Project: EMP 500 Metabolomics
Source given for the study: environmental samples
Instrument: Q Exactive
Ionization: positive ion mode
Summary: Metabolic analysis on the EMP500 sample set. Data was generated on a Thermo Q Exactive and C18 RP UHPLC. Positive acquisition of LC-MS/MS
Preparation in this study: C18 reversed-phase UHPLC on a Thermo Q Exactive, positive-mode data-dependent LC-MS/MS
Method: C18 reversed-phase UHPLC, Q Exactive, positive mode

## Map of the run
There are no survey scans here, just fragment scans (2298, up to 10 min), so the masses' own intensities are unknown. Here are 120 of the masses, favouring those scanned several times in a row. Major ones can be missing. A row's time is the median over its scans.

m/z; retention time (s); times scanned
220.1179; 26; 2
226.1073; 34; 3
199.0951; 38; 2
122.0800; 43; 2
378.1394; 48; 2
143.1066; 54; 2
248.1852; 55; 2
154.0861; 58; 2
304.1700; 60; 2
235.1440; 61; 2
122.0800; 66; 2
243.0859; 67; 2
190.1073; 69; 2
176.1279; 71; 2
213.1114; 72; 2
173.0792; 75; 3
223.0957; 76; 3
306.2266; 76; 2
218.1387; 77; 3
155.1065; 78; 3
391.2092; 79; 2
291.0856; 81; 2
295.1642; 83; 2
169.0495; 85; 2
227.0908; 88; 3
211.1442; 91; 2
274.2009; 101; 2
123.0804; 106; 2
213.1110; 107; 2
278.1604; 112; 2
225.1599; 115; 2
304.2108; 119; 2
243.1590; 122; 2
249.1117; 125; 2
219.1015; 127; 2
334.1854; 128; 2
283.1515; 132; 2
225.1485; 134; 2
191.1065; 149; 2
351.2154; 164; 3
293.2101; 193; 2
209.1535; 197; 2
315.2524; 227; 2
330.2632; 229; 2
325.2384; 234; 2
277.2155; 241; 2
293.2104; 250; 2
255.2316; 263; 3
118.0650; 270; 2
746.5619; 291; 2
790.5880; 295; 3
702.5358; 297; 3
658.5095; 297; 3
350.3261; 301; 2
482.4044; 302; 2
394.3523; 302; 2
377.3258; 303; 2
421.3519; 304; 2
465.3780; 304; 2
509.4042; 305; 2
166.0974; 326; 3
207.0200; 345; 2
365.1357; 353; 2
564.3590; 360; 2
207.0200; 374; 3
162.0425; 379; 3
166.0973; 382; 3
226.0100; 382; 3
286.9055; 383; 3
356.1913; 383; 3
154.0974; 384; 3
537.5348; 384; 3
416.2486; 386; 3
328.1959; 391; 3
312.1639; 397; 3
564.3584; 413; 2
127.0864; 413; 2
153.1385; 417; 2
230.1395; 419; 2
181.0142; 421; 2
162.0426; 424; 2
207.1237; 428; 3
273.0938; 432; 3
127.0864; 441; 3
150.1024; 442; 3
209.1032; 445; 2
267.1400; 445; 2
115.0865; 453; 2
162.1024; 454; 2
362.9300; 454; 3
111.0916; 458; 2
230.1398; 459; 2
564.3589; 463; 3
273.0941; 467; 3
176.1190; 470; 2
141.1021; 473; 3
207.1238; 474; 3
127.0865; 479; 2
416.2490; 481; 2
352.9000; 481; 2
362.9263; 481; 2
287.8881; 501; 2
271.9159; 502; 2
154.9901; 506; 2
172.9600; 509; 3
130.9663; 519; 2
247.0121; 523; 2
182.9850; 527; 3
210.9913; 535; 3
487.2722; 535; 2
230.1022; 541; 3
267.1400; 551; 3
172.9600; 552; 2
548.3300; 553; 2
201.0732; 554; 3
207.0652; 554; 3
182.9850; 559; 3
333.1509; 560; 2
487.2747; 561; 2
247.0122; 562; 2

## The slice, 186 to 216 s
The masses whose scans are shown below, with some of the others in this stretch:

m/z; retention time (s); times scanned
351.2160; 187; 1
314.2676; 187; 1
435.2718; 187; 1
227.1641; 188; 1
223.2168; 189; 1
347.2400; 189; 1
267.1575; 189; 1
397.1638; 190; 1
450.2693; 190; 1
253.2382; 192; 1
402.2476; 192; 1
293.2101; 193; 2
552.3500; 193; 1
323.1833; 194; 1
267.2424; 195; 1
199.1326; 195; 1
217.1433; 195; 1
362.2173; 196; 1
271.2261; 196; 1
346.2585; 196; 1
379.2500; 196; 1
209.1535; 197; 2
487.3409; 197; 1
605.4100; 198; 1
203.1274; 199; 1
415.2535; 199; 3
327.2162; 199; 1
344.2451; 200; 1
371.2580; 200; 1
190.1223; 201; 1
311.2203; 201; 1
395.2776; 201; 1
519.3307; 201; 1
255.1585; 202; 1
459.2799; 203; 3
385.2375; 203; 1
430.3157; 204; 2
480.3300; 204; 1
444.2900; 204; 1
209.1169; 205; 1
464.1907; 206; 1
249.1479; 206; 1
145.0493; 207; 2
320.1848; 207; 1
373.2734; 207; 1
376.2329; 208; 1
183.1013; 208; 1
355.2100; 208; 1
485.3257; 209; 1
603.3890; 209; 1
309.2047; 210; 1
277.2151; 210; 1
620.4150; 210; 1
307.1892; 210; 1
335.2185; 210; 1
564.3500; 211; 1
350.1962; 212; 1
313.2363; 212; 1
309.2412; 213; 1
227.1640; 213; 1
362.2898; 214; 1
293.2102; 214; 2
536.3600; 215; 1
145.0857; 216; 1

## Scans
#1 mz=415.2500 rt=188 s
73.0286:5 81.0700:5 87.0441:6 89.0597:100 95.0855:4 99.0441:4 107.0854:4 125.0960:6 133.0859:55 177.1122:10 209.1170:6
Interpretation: Best ion formula, uncertain: C25H35O5+. This scan alone may not settle the call. (p = 0.70).
Peak assignments: 73.0286: C3H5O2+; 81.0700: C6H9+; 87.0441: C4H7O2+; 95.0855: C7H11+; 99.0441: C5H7O2+; 107.0854: C8H11+; 125.0960: C8H13O+; 209.1170: C12H17O3+

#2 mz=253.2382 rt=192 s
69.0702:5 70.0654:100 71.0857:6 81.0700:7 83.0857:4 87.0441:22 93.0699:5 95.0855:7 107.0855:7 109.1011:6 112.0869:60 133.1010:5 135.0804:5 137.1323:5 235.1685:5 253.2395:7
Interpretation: Fragments with one fitting formula: 112.0869 C5H10N3+, 70.0654 C4H8N+. Commonly read as 70.0654 (proline immonium), though other structures fit. Formula candidates: C14H29N4+, score 0.22.

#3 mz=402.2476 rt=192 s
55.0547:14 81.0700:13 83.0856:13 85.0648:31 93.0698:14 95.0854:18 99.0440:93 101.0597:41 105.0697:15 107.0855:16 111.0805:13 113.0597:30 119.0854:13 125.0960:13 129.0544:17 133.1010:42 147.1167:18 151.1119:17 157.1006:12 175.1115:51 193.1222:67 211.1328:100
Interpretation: Formula candidates: C20H36NO7+, score 0.81. Under C20H36NO7+: peaks explained: 211.1328 C12H19O3+, 193.1222 C12H17O2+, 175.1115 C12H15O+, 157.1006 C12H13+, 151.1119 C10H15O+, 147.1167 C11H15+, 133.1010 C10H13+, 129.0544 C6H9O3+, 125.0960 C8H13O+, 119.0854 C9H11+, 113.0597 C6H9O2+, 111.0805 C7H11O+, 107.0855 C8H11+, 105.0697 C8H9+, 101.0597 C5H9O2+, 99.0440 C5H7O2+, 95.0854 C7H11+, 93.0698 C7H9+, 85.0648 C5H9O+, 83.0856 C6H11+, 81.0700 C6H9+, 55.0547 C4H7+.

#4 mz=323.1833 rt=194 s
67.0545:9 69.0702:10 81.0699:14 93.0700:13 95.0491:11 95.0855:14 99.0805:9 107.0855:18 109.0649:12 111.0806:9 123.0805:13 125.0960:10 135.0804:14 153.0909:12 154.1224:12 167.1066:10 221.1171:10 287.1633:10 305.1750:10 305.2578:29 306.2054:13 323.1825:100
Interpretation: Mass differences fit 2 H2O to 287.1633. Fragments with one fitting formula: 125.0960 C8H13O+, 123.0805 C8H11O+, 111.0806 C7H11O+, 109.0649 C7H9O+, 107.0855 C8H11+, 99.0805 C6H11O+, 95.0855 C7H11+, 95.0491 C6H7O+, 93.0700 C7H9+, 81.0699 C6H9+, 69.0702 C5H9+, 67.0545 C5H7+.

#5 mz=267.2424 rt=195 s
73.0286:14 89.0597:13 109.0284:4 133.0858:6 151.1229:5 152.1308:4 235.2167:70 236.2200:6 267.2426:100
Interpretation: Best ion formula, uncertain: C16H31N2O+. Another ion of the same compound would help confirm this. (p = 0.85).
Peak assignments: 151.1229: C9H15N2+; 235.2167: C15H27N2+; 267.2426: precursor

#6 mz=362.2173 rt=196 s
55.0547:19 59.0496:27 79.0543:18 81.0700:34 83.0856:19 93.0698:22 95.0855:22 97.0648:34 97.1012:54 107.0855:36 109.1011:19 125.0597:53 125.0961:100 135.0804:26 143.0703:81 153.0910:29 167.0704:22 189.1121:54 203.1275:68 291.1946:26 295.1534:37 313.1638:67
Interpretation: Best ion formula, uncertain: C17H32NO7+. The call may need more than this one scan. (p = 0.69).
Peak assignments: 55.0547: C4H7+; 59.0496: C3H7O+; 79.0543: C6H7+; 81.0700: C6H9+; 83.0856: C6H11+; 93.0698: C7H9+; 95.0855: C7H11+; 97.0648: C6H9O+; 97.1012: C7H13+; 107.0855: C8H11+; 109.1011: C8H13+; 125.0597: C7H9O2+; 125.0961: C8H13O+; 135.0804: C9H11O+; 143.0703: C7H11O3+; 153.0910: C9H13O2+; 167.0704: C9H11O3+; 189.1121: C9H17O4+; 203.1275: C10H19O4+; 295.1534: C16H23O5+; 313.1638: C16H25O6+

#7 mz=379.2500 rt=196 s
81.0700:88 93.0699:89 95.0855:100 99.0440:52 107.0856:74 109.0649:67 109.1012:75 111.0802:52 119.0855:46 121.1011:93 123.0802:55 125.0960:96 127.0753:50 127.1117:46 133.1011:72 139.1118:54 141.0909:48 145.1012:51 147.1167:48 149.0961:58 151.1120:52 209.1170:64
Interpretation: Ion C22H35O5+, likely [M+H]+ of C22H34O5; structure open. (p = 0.85).
Peak assignments: 81.0700: C6H9+; 93.0699: C7H9+; 95.0855: C7H11+; 99.0440: C5H7O2+; 107.0856: C8H11+; 109.0649: C7H9O+; 109.1012: C8H13+; 111.0802: C7H11O+; 119.0855: C9H11+; 121.1011: C9H13+; 123.0802: C8H11O+; 125.0960: C8H13O+; 127.0753: C7H11O2+; 127.1117: C8H15O+; 133.1011: C10H13+; 139.1118: C9H15O+; 141.0909: C8H13O2+; 145.1012: C11H13+; 147.1167: C11H15+; 149.0961: C10H13O+; 151.1120: C10H15O+; 209.1170: C12H17O3+

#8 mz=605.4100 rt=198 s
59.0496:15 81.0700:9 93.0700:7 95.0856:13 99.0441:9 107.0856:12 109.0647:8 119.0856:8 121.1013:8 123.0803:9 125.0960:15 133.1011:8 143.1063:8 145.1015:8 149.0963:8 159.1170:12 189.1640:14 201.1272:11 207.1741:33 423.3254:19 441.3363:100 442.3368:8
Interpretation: Fragments with one fitting formula: 159.1170 C12H15+, 149.0963 C10H13O+, 145.1015 C11H13+, 133.1011 C10H13+, 121.1013 C9H13+, 119.0856 C9H11+, 107.0856 C8H11+, 99.0441 C5H7O2+, 95.0856 C7H11+, 93.0700 C7H9+, 81.0700 C6H9+, 59.0496 C3H7O+.

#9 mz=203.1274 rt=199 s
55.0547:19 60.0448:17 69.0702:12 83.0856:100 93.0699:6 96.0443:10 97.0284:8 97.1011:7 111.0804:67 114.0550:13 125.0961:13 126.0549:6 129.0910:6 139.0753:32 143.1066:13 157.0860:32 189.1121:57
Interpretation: Ion C10H19O4+, likely [M+H]+ of C10H18O4; structure open. (p = 0.89).
Possible structures for C10H18O4 [M+H]+ (probability): 7% Dimethyl suberate, COC(=O)CCCCCCC(=O)OC; 3% Sebacic acid, O=C(O)CCCCCCCCC(=O)O; 90% other
Peak assignments: 55.0547: C4H7+; 69.0702: C5H9+; 83.0856: C6H11+; 93.0699: C7H9+; 97.0284: C5H5O2+; 97.1011: C7H13+; 111.0804: C7H11O+; 125.0961: C8H13O+; 129.0910: C7H13O2+; 139.0753: C8H11O2+; 143.1066: C8H15O2+; 157.0860: C8H13O3+; 189.1121: C9H17O4+

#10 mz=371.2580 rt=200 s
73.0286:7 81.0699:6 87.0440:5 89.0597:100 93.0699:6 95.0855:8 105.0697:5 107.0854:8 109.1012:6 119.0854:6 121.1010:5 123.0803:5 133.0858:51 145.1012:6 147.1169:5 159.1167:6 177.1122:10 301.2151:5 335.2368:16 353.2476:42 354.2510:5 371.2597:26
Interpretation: Ion C24H35O3+, likely [M+H-2H2O]+ of C24H38O5; structure open. (p = 0.82). Likely class: Steroids and steroid derivatives.
Peak assignments: 73.0286: C3H5O2+; 81.0699: C6H9+; 87.0440: C4H7O2+; 93.0699: C7H9+; 95.0855: C7H11+; 105.0697: C8H9+; 107.0854: C8H11+; 109.1012: C8H13+; 119.0854: C9H11+; 121.1010: C9H13+; 123.0803: C8H11O+; 145.1012: C11H13+; 147.1169: C11H15+; 159.1167: C12H15+; 301.2151: C20H29O2+; 335.2368: C24H31O+; 353.2476: C24H33O2+; 371.2597: precursor

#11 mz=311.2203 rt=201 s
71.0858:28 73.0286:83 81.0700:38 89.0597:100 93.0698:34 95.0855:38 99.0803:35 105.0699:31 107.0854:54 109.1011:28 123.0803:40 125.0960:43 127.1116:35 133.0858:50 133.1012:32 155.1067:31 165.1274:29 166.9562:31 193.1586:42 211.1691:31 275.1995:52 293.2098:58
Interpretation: Ion C18H31O4+, likely [M+H]+ of C18H30O4; structure open. (p = 0.90).
Peak assignments: 71.0858: C5H11+; 73.0286: C3H5O2+; 81.0700: C6H9+; 93.0698: C7H9+; 95.0855: C7H11+; 99.0803: C6H11O+; 105.0699: C8H9+; 107.0854: C8H11+; 109.1011: C8H13+; 123.0803: C8H11O+; 125.0960: C8H13O+; 127.1116: C8H15O+; 133.1012: C10H13+; 155.1067: C9H15O2+; 165.1274: C11H17O+; 193.1586: C13H21O+; 211.1691: C13H23O2+; 275.1995: C18H27O2+; 293.2098: C18H29O3+

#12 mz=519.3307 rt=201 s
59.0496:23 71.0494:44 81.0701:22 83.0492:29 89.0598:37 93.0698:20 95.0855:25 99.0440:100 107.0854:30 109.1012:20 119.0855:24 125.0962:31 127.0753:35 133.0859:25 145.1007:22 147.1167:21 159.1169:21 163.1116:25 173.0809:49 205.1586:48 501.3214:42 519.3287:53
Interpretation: Best ion formula, uncertain: C30H47O7+. The call may need more than this one scan. (p = 0.59).
Peak assignments: 59.0496: C3H7O+; 71.0494: C4H7O+; 81.0701: C6H9+; 83.0492: C5H7O+; 93.0698: C7H9+; 95.0855: C7H11+; 99.0440: C5H7O2+; 107.0854: C8H11+; 109.1012: C8H13+; 119.0855: C9H11+; 125.0962: C8H13O+; 127.0753: C7H11O2+; 145.1007: C11H13+; 147.1167: C11H15+; 159.1169: C12H15+; 163.1116: C11H15O+; 173.0809: C8H13O4+; 205.1586: C14H21O+; 501.3214: C30H45O6+; 519.3287: precursor

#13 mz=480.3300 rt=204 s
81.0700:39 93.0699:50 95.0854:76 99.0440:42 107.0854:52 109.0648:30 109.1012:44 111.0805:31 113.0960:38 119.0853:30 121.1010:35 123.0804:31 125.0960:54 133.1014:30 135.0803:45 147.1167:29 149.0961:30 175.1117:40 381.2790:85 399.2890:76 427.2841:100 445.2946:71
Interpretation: Mass differences fit H2O + NH3 to 445.2946. Formula candidates: C27H46NO6+, score 0.55. Under C27H46NO6+: fragments: 445.2946 C27H41O5+, 427.2841 C27H39O4+, 399.2890 C26H39O3+, 381.2790 C26H37O2+, 175.1117 C12H15O+, 149.0961 C10H13O+, 147.1167 C11H15+, 135.0803 C9H11O+, 133.1014 C10H13+, 125.0960 C8H13O+, 123.0804 C8H11O+, 121.1010 C9H13+, 119.0853 C9H11+, 113.0960 C7H13O+, 111.0805 C7H11O+, 109.1012 C8H13+, 109.0648 C7H9O+, 107.0854 C8H11+, 99.0440 C5H7O2+, 95.0854 C7H11+, 93.0699 C7H9+, 81.0700 C6H9+.

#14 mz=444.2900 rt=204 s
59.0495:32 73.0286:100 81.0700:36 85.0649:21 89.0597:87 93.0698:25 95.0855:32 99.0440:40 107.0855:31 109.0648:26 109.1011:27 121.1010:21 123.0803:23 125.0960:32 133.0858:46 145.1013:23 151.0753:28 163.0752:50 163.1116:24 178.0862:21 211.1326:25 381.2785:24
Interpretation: Fragments with one fitting formula: 145.1013 C11H13+, 125.0960 C8H13O+, 121.1010 C9H13+, 109.1011 C8H13+, 109.0648 C7H9O+, 107.0855 C8H11+, 99.0440 C5H7O2+, 95.0855 C7H11+, 93.0698 C7H9+, 89.0597 C4H9O2+, 85.0649 C5H9O+, 81.0700 C6H9+, 73.0286 C3H5O2+, 59.0495 C3H7O+. Commonly read as 89.0597 (polyethylene glycol unit), though other structures fit.

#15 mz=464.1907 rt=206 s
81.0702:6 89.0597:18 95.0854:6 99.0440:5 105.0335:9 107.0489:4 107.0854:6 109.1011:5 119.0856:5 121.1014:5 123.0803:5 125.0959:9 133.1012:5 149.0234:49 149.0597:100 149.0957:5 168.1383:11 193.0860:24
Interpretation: Ion C23H30NO9+, likely [M+NH4]+ of C23H26O9; structure open. (p = 0.75).
Peak assignments: 81.0702: C6H9+; 89.0597: C4H9O2+; 95.0854: C7H11+; 99.0440: C5H7O2+; 105.0335: C7H5O+; 107.0489: C7H7O+; 107.0854: C8H11+; 109.1011: C8H13+; 119.0856: C9H11+; 121.1014: C9H13+; 123.0803: C8H11O+; 125.0959: C8H13O+; 133.1012: C10H13+; 149.0234: C8H5O3+; 149.0597: C9H9O2+; 149.0957: C10H13O+; 168.1383: C10H18NO+; 193.0860: C11H13O3+

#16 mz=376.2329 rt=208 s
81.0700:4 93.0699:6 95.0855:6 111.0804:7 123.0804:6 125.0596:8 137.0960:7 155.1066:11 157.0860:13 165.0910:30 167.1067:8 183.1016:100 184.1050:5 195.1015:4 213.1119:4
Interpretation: Formula candidates: C18H34NO7+, score 0.80. Under C18H34NO7+: fragment formulas: 213.1119 C11H17O4+, 195.1015 C11H15O3+, 183.1016 C10H15O3+, 167.1067 C10H15O2+, 165.0910 C10H13O2+, 157.0860 C8H13O3+, 155.1066 C9H15O2+, 137.0960 C9H13O+, 125.0596 C7H9O2+, 123.0804 C8H11O+, 111.0804 C7H11O+, 95.0855 C7H11+, 93.0699 C7H9+, 81.0700 C6H9+.

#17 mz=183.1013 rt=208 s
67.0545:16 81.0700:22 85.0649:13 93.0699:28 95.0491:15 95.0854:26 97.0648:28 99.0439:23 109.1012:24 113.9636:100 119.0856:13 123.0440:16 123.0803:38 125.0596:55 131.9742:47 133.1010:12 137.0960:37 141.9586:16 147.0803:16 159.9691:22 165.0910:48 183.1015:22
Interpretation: Ion C10H15O3+, likely [M+H]+ of C10H14O3; structure open. (p = 0.78).
Peak assignments: 67.0545: C5H7+; 81.0700: C6H9+; 85.0649: C5H9O+; 93.0699: C7H9+; 95.0491: C6H7O+; 95.0854: C7H11+; 97.0648: C6H9O+; 99.0439: C5H7O2+; 109.1012: C8H13+; 119.0856: C9H11+; 123.0440: C7H7O2+; 123.0803: C8H11O+; 125.0596: C7H9O2+; 137.0960: C9H13O+; 147.0803: C10H11O+; 165.0910: C10H13O2+; 183.1015: precursor

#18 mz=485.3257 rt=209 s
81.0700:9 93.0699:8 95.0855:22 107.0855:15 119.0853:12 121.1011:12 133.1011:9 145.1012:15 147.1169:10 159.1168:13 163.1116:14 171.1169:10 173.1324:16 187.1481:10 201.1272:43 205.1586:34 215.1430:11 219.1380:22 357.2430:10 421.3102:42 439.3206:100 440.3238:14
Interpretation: Composition C30H45O5+; not identified further. (p = 1.00).
Peak assignments: 81.0700: C6H9+; 93.0699: C7H9+; 95.0855: C7H11+; 107.0855: C8H11+; 119.0853: C9H11+; 121.1011: C9H13+; 133.1011: C10H13+; 145.1012: C11H13+; 147.1169: C11H15+; 159.1168: C12H15+; 163.1116: C11H15O+; 171.1169: C13H15+; 173.1324: C13H17+; 187.1481: C14H19+; 201.1272: C14H17O+; 205.1586: C14H21O+; 215.1430: C15H19O+; 219.1380: C14H19O2+; 357.2430: C23H33O3+; 421.3102: C29H41O2+; 439.3206: C29H43O3+

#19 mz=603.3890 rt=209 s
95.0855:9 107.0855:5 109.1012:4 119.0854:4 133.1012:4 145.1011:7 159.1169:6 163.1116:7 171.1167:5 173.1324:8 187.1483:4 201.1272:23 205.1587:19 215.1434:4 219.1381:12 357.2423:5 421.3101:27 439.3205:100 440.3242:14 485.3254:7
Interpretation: Best ion formula, uncertain: C35H55O8+. (p = 0.60).
Possible structures for C35H56O9 [M+H-H2O]+ (probability): 15% CC1OC(OCC2C(O)CC(O)C3(C)C2CCC2(C)C3CC=C3C4CC(C)(C(=O)O)CCC4(C)CCC32C)C(O)C(O)C1O; 85% other
Peak assignments: 95.0855: C7H11+; 107.0855: C8H11+; 109.1012: C8H13+; 119.0854: C9H11+; 133.1012: C10H13+; 145.1011: C11H13+; 159.1169: C12H15+; 163.1116: C11H15O+; 171.1167: C13H15+; 173.1324: C13H17+; 187.1483: C14H19+; 201.1272: C14H17O+; 205.1587: C14H21O+; 215.1434: C15H19O+; 219.1381: C14H19O2+; 357.2423: C23H33O3+; 421.3101: C29H41O2+; 439.3205: C29H43O3+; 485.3254: C30H45O5+

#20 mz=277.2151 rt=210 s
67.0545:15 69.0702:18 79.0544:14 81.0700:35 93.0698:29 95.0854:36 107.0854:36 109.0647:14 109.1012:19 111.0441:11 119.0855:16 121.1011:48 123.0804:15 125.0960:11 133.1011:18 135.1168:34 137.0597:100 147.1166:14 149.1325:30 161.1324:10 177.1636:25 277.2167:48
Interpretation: Composition C18H29O2+; not identified further. (p = 1.00). Likely class: Fatty Acyls.
Peak assignments: 67.0545: C5H7+; 69.0702: C5H9+; 79.0544: C6H7+; 81.0700: C6H9+; 93.0698: C7H9+; 95.0854: C7H11+; 107.0854: C8H11+; 109.0647: C7H9O+; 109.1012: C8H13+; 111.0441: C6H7O2+; 119.0855: C9H11+; 121.1011: C9H13+; 123.0804: C8H11O+; 125.0960: C8H13O+; 133.1011: C10H13+; 135.1168: C10H15+; 137.0597: C8H9O2+; 147.1166: C11H15+; 149.1325: C11H17+; 161.1324: C12H17+; 177.1636: C13H21+; 277.2167: precursor

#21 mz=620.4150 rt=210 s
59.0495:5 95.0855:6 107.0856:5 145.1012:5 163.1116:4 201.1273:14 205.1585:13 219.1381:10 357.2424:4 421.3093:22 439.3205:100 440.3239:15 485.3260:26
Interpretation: Best ion formula, uncertain: C35H58NO8+. (p = 0.59).
Peak assignments: 59.0495: C3H7O+; 95.0855: C7H11+; 107.0856: C8H11+; 145.1012: C11H13+; 163.1116: C11H15O+; 201.1273: C14H17O+; 205.1585: C14H21O+; 219.1381: C14H19O2+; 357.2424: C23H33O3+; 439.3205: C29H43O3+; 485.3260: C30H45O5+

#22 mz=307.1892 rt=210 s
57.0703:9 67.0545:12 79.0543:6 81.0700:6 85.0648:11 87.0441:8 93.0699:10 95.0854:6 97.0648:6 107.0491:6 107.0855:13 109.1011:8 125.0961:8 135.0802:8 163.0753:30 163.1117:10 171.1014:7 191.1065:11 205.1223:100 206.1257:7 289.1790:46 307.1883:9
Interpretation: Composition C18H27O4+; not identified further. (p = 1.00).
Peak assignments: 57.0703: C4H9+; 67.0545: C5H7+; 79.0543: C6H7+; 81.0700: C6H9+; 85.0648: C5H9O+; 87.0441: C4H7O2+; 93.0699: C7H9+; 95.0854: C7H11+; 97.0648: C6H9O+; 107.0491: C7H7O+; 107.0855: C8H11+; 109.1011: C8H13+; 125.0961: C8H13O+; 135.0802: C9H11O+; 163.0753: C10H11O2+; 163.1117: C11H15O+; 171.1014: C9H15O3+; 191.1065: C12H15O2+; 205.1223: C13H17O2+; 289.1790: C18H25O3+; 307.1883: precursor

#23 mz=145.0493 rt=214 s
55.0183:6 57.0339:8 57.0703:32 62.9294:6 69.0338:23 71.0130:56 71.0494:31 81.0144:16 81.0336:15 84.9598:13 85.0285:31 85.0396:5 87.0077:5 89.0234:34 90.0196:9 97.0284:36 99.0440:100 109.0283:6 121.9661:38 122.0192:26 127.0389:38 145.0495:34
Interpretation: Composition C6H9O4+; not identified further. (p = 0.99).
Peak assignments: 55.0183: C3H3O+; 57.0339: C3H5O+; 57.0703: C4H9+; 69.0338: C4H5O+; 71.0130: C3H3O2+; 71.0494: C4H7O+; 81.0336: C5H5O+; 85.0285: C4H5O2+; 87.0077: C3H3O3+; 89.0234: C3H5O3+; 97.0284: C5H5O2+; 99.0440: C5H7O2+; 109.0283: C6H5O2+; 127.0389: C6H7O3+; 145.0495: precursor

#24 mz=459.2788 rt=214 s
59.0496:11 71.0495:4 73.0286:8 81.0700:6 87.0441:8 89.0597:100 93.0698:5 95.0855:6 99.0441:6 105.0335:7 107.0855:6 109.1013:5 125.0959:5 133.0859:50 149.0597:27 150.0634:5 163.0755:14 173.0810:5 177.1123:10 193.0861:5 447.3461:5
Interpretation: Likely decaethylene glycol, OCCOCCOCCOCCOCCOCCOCCOCCOCCOCCO (C20H42O11, [M+H]+). (p = 0.79). Likely class: Organooxygen compounds.
Possible structures for C20H42O11 [M+H]+ (probability): 79% decaethylene glycol, OCCOCCOCCOCCOCCOCCOCCOCCOCCOCCO; 21% other
Peak assignments: 59.0496: C3H7O+; 71.0495: C4H7O+; 73.0286: C3H5O2+; 81.0700: C6H9+; 87.0441: C4H7O2+; 89.0597: C4H9O2+ (piece *CCOCCO); 93.0698: C7H9+; 95.0855: C7H11+; 99.0441: C5H7O2+; 105.0335: C7H5O+; 107.0855: C8H11+; 109.1013: C8H13+; 125.0959: C8H13O+; 133.0859: C6H13O3+ (piece *CCOCCOCCO); 149.0597: C9H9O2+; 163.0755: C10H11O2+; 173.0810: C8H13O4+; 177.1123: C8H17O4+ (piece *CCOCCOCCOCCO); 193.0861: C11H13O3+

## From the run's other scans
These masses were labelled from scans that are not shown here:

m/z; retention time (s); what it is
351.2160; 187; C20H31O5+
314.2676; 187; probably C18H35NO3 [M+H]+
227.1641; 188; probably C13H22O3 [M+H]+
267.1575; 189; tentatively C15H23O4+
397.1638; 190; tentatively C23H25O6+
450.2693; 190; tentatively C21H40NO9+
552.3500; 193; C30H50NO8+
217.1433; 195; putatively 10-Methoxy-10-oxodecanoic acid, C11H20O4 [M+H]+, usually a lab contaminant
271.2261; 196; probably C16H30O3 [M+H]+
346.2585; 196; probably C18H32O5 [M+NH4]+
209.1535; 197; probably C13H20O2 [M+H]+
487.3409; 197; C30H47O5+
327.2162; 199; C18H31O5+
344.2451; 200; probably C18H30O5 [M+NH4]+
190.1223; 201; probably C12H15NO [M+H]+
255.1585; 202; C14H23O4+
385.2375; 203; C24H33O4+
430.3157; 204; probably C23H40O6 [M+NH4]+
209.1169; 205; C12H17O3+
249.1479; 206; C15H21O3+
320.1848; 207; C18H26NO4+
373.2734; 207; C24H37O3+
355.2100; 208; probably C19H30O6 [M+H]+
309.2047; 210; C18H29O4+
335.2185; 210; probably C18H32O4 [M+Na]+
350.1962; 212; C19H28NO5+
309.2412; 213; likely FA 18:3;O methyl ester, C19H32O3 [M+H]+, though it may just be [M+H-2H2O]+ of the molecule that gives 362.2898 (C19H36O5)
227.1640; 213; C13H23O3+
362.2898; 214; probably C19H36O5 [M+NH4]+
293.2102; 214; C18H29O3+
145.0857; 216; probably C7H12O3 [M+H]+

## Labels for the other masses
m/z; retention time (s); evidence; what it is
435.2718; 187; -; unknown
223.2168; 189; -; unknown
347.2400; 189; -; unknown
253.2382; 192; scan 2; unknown
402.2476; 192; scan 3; unknown
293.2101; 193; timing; probably [M+H-2H2O]+ of the molecule that gives 346.2585 (C18H32O5)
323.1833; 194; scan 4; unknown
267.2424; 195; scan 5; tentatively C16H31N2O+
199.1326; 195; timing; probably [M+H-H2O]+ of the molecule that gives 217.1433 (putatively 10-Methoxy-10-oxodecanoic acid), usually a lab contaminant
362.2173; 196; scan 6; tentatively C17H32NO7+
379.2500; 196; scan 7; probably C22H34O5 [M+H]+
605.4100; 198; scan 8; unknown
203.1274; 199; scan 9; probably C10H18O4 [M+H]+
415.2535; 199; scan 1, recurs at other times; tentatively C25H35O5+ (perhaps background, or a peak's tail)
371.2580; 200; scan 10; probably C24H38O5 [M+H-2H2O]+
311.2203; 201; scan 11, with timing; probably [M+H-H2O]+ of the molecule that gives 346.2585 (C18H32O5)
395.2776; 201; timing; probably [M+H-H2O]+ of the molecule that gives 430.3157 (C23H40O6)
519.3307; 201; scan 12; tentatively C30H47O7+
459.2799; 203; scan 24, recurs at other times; likely decaethylene glycol, C20H42O11 [M+H]+, usually a lab contaminant (perhaps background, or a peak's tail)
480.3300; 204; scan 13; unknown
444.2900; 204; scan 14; unknown
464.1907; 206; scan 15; probably C23H26O9 [M+NH4]+
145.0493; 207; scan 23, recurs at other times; C6H9O4+ (perhaps background, or a peak's tail)
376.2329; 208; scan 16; unknown
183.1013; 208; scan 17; probably C10H14O3 [M+H]+
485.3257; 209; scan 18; C30H45O5+
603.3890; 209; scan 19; tentatively C35H55O8+
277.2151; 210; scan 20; C18H29O2+
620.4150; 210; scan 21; tentatively C35H58NO8+
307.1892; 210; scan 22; C18H27O4+
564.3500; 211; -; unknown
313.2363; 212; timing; probably [M+H]+ of the molecule that gives 335.2185 (C18H32O4)
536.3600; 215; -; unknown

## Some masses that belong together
- At 195 s, 2 masses probably come from one molecule, putatively 10-Methoxy-10-oxodecanoic acid (C11H20O4), usually a lab contaminant: 217.1433 [M+H]+ and 199.1326 [M+H-H2O]+.
- At 196 s, 3 masses probably come from one molecule, C18H32O5: 346.2585 [M+NH4]+, 311.2203 [M+H-H2O]+ and 293.2101 [M+H-2H2O]+.
- At 204 s, 2 masses probably come from one molecule, C23H40O6: 430.3157 [M+NH4]+ and 395.2776 [M+H-H2O]+.
- At 210 s, 2 masses probably come from one molecule, C18H32O4: 335.2185 [M+Na]+ and 313.2363 [M+H]+.